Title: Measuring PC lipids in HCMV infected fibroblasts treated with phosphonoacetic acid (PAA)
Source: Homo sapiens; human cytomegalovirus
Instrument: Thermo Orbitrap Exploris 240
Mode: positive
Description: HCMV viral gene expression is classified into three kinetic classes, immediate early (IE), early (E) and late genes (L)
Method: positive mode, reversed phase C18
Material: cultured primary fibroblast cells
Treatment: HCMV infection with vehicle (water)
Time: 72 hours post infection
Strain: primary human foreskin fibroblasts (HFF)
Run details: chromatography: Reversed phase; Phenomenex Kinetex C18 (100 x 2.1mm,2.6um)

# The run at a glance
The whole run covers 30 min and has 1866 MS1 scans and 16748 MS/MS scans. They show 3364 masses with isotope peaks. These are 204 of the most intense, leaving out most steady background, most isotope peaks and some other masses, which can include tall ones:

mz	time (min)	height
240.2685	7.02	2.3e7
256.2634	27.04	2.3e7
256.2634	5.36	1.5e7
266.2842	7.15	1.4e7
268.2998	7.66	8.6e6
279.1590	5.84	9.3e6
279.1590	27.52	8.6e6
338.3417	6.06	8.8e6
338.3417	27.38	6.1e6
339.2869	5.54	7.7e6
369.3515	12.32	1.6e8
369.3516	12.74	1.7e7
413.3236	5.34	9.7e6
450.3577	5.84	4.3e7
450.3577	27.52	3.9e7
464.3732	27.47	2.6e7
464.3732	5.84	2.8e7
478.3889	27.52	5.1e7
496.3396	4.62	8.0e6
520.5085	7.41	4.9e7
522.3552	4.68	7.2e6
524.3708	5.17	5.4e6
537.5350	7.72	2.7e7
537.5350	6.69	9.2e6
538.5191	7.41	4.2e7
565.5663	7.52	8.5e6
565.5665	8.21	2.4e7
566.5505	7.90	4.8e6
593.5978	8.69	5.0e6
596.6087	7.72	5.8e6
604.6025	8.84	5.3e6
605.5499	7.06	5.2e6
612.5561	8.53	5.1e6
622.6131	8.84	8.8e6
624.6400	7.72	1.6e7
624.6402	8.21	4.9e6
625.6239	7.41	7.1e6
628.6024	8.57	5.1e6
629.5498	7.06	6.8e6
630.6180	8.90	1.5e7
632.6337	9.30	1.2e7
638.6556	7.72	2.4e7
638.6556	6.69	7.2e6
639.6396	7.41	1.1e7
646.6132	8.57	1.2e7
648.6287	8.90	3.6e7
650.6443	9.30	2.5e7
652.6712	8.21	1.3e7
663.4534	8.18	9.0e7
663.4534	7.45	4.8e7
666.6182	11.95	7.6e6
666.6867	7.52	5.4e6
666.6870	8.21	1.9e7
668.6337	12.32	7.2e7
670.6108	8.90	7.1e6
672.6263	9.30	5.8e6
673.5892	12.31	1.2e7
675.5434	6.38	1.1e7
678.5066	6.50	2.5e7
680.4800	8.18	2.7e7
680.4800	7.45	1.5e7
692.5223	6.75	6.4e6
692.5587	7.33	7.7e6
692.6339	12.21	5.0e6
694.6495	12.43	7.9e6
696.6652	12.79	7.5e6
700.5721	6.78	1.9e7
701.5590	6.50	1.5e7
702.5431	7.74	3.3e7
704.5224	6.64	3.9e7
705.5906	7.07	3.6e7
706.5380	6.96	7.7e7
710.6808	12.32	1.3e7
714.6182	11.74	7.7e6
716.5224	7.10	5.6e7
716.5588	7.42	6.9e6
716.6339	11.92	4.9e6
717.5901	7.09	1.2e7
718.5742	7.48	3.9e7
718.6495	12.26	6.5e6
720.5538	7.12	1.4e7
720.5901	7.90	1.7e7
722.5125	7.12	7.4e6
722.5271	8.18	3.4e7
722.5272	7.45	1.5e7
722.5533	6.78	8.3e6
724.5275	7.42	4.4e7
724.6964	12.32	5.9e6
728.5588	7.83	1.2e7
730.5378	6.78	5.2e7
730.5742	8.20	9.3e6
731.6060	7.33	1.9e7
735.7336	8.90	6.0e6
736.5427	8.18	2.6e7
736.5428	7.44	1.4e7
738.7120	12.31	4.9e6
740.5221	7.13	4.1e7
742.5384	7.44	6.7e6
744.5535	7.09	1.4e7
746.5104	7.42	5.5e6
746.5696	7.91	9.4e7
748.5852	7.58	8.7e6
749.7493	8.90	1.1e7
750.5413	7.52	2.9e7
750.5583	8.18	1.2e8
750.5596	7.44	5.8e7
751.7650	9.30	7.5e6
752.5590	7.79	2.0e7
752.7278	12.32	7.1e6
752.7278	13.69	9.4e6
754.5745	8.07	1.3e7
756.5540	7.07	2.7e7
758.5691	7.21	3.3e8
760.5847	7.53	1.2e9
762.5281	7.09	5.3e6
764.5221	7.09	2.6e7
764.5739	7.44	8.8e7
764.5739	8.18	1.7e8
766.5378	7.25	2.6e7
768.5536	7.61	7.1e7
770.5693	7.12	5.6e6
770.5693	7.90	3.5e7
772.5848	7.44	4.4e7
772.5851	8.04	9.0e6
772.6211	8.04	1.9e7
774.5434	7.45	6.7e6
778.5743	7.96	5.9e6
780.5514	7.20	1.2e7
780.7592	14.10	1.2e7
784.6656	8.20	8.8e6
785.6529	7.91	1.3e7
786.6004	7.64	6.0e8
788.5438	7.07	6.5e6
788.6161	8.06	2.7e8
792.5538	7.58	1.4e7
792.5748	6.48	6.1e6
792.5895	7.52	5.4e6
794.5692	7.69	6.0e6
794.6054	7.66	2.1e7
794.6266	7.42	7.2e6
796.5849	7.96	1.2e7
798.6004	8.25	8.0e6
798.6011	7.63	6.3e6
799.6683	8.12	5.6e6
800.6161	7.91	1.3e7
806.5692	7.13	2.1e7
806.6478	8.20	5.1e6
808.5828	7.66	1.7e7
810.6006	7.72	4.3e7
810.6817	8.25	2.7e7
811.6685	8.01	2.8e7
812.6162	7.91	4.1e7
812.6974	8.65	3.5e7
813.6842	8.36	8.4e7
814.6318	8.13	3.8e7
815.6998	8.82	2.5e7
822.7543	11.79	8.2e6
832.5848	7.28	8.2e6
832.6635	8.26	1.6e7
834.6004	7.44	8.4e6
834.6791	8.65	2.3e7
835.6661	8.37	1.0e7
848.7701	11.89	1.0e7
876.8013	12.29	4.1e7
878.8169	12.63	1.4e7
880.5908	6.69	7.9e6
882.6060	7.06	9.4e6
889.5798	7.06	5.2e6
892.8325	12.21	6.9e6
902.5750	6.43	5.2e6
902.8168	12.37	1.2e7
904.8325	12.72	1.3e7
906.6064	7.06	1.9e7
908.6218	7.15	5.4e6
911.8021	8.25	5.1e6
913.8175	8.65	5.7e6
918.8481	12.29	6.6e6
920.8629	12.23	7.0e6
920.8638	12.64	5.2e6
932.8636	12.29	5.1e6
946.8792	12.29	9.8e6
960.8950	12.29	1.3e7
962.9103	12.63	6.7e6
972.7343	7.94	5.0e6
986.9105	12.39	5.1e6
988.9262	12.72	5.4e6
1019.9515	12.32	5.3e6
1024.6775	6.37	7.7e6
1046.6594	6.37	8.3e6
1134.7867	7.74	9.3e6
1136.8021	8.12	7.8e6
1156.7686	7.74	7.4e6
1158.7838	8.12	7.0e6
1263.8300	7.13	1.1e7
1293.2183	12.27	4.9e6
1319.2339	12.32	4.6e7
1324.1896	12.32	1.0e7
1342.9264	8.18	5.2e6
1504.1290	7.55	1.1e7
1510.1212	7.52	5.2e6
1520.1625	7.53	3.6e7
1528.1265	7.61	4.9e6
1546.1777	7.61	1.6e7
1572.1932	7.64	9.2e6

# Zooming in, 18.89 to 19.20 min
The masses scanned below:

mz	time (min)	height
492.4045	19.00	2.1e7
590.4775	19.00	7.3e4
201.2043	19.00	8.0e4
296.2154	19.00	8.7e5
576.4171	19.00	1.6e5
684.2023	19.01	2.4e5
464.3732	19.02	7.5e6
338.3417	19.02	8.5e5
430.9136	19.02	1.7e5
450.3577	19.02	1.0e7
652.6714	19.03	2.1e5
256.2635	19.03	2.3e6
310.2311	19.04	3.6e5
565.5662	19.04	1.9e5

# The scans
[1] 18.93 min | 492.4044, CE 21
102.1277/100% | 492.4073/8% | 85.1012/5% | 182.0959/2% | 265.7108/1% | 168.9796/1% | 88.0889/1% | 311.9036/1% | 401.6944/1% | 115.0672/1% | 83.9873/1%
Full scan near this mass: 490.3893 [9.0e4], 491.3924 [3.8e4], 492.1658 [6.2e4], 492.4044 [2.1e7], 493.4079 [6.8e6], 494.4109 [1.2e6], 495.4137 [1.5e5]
Tentative composition C30H54NO4+. This scan alone may not settle the call.
Fragment ions: 85.1012: C6H13+ | 492.4073: precursor

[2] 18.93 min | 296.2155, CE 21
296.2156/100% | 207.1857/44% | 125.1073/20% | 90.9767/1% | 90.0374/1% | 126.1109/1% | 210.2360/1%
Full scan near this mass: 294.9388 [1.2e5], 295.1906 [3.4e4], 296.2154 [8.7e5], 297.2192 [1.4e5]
Tentative formulas, best first: C16H30N3S+ 0.81. If right, neutral C16H29N3S, [M+H]+. Assuming C16H30N3S+: assigned product ions: 207.1857 C13H23N2+, 125.1073 C7H13N2+.

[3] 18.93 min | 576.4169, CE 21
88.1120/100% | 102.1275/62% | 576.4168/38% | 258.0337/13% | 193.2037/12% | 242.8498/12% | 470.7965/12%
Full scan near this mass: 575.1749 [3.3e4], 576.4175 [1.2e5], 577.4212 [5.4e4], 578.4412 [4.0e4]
Tentative formulas, best first: C34H59NO4P+ 0.09.

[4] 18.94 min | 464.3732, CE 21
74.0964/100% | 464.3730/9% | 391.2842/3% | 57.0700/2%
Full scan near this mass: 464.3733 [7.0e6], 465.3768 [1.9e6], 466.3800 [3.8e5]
Tentative composition C28H50NO4+.
Fragment ions: 74.0964: C4H12N+ | 464.3730: precursor

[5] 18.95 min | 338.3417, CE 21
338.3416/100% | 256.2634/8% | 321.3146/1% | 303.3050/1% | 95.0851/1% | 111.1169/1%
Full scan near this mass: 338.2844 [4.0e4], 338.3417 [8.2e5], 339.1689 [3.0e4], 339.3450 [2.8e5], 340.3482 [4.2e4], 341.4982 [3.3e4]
C22H44NO+; most likely C22H43NO as [M+H]+. No structure assigned.
Fragment ions: 95.0851: C7H11+ | 111.1169: C8H15+ | 256.2634: C16H34NO+ (C6H10 lost) | 303.3050: C22H39+ (H2O + NH3 lost) | 321.3146: C22H41O+ (NH3 lost) | 338.3416: precursor

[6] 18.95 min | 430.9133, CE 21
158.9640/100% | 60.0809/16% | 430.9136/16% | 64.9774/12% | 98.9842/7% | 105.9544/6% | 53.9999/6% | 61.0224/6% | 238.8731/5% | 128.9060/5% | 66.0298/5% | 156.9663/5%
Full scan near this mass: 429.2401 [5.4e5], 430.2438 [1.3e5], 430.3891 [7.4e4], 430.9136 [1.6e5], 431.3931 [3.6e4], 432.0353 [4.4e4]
Reads as salt cluster ion. This scan alone may not settle the call. The spectrum may be mixed.

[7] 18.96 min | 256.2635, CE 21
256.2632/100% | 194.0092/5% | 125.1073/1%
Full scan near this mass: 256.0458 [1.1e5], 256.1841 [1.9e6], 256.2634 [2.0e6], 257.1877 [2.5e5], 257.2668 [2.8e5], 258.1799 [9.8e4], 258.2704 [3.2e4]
The ion is C16H34NO+. Possibly formed in the source. The spectrum may be mixed.

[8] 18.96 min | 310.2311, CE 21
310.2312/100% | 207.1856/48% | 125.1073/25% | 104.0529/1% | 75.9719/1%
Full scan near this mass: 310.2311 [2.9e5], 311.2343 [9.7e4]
[M+H]+ of C17H31N3S; best candidate, uncertain: N,N'-dicyclohexylthiomorpholine-4-carboximidamide, C1CCC(N=C(NC2CCCCC2)N2CCSCC2)CC1.
Chance of each structure for C17H31N3S [M+H]+: N,N'-dicyclohexylthiomorpholine-4-carboximidamide, C1CCC(N=C(NC2CCCCC2)N2CCSCC2)CC1, p=0.57 | other, p=0.43
Fragment ions: 125.1073: C7H13N2+ (C10H19NS lost) | 207.1856: C13H23N2+ (C4H9NS lost) | 310.2312: precursor

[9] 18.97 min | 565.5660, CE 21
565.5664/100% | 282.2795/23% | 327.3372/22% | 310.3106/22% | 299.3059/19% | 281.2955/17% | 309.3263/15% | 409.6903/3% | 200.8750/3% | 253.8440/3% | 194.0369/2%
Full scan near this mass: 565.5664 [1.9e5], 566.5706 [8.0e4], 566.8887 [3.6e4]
[M+H]+ of C36H72N2O2; probably N-[2-(hexadecanoylamino)ethyl]octadecanamide, CCCCCCCCCCCCCCCCCC(=O)NCCNC(=O)CCCCCCCCCCCCCCC or a near isomer.
Fragment ions: 281.2955: C18H37N2+ | 282.2795: C18H36NO+ | 299.3059: C18H39N2O+ | 309.3263: C20H41N2+ | 310.3106: C20H40NO+ | 327.3372: C20H43N2O+ | 565.5664: precursor

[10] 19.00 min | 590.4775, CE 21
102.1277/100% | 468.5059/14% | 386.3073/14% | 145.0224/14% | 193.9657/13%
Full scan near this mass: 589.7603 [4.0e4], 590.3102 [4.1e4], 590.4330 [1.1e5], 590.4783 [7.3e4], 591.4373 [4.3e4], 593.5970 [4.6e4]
Tentative composition C36H64NO5+. The spectrum may be mixed.
Fragment ions: 102.1277: C6H16N+

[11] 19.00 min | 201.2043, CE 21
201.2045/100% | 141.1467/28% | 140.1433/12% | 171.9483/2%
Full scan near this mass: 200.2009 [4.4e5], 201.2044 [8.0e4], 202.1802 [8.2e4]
The ion is C12H26NO+. The selected precursor is its M+1 isotope peak.

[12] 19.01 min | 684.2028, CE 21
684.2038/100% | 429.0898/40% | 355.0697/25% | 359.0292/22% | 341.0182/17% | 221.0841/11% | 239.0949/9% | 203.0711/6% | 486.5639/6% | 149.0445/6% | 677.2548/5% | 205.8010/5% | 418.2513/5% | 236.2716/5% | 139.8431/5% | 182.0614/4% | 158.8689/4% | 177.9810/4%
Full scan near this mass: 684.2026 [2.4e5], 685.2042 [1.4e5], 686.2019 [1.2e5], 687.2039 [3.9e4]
Reads as siloxane background ion.

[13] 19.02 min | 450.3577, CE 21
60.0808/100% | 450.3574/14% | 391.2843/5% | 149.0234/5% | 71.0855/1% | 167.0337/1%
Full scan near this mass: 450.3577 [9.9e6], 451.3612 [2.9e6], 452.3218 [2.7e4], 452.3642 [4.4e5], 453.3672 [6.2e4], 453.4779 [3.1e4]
The ion is C27H48NO4+.
Fragment ions: 60.0808: C3H10N+ | 149.0234: C8H5O3+ | 391.2843: C24H39O4+ (C3H9N lost) | 450.3574: precursor

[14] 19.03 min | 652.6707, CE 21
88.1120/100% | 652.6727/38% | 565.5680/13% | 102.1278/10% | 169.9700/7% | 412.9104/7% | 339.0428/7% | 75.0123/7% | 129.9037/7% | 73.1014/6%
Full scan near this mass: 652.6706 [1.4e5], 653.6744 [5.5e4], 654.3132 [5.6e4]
Tentative formulas, best first: C41H86N3O2+ 0.30.

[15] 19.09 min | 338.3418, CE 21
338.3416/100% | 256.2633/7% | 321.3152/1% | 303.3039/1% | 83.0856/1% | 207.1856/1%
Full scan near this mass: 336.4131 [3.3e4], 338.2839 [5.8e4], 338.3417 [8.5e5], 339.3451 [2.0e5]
The ion is C22H44NO+.
Chance of each structure for C22H43NO [M+H]+: N-cyclohexylhexadecanamide, CCCCCCCCCCCCCCCC(=O)NC1CCCCC1, p=0.14 | other, p=0.86
Fragment ions: 83.0856: C6H11+ | 256.2633: C16H34NO+ (C6H10 lost) | 303.3039: C22H39+ (H2O + NH3 lost) | 321.3152: C22H41O+ (NH3 lost) | 338.3416: precursor

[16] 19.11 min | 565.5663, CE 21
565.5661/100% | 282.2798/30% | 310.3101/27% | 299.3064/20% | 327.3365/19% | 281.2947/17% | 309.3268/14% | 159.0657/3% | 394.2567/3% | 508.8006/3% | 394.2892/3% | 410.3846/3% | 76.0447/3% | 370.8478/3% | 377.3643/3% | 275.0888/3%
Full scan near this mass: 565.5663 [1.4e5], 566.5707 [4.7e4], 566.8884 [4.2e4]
[M+H]+ of C36H72N2O2; probably N-[2-(hexadecanoylamino)ethyl]octadecanamide, CCCCCCCCCCCCCCCCCC(=O)NCCNC(=O)CCCCCCCCCCCCCCC or a near isomer.
Fragment ions: 281.2947: C18H37N2+ | 282.2798: C18H36NO+ | 299.3064: C18H39N2O+ | 309.3268: C20H41N2+ | 310.3101: C20H40NO+ | 327.3365: C20H43N2O+ | 565.5661: precursor

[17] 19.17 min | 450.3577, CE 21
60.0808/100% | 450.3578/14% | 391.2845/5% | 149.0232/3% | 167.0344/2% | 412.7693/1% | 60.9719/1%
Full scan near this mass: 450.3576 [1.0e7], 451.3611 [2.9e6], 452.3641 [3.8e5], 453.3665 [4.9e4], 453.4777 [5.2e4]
The ion is C27H48NO4+.
Fragment ions: 60.0808: C3H10N+ | 391.2845: C24H39O4+ (C3H9N lost) | 450.3578: precursor

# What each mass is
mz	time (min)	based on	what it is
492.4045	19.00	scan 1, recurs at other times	tentatively C30H54NO4+ (perhaps background, or a peak's tail)
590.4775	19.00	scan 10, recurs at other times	tentatively C36H64NO5+ (the spectrum may be mixed) (perhaps background, or a peak's tail)
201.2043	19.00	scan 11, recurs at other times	perhaps an isotope peak of C12H26NO+ (perhaps background, or a peak's tail)
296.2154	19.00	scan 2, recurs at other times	unlabelled (perhaps background, or a peak's tail)
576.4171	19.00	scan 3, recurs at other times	unlabelled (perhaps background, or a peak's tail)
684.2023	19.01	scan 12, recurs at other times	probably a siloxane background ion (perhaps background, or a peak's tail)
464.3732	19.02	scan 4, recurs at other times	tentatively C28H50NO4+ (perhaps background, or a peak's tail)
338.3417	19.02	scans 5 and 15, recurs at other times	probably C22H43NO [M+H]+ (perhaps background, or a peak's tail)
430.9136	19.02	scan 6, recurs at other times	probably a salt cluster ion (perhaps background, or a peak's tail)
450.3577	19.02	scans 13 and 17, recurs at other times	C27H48NO4+ (perhaps background, or a peak's tail)
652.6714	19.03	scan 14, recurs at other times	unlabelled (perhaps background, or a peak's tail)
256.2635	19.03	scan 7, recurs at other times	probably C16H34NO+ (the spectrum may be mixed) (perhaps background, or a peak's tail)
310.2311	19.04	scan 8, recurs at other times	tentatively N,N'-dicyclohexylthiomorpholine-4-carboximidamide, C17H31N3S [M+H]+ (perhaps background, or a peak's tail)
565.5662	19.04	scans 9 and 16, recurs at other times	likely N-[2-(hexadecanoylamino)ethyl]octadecanamide or an isomer, C36H72N2O2 [M+H]+, usually a lab contaminant (perhaps background, or a peak's tail)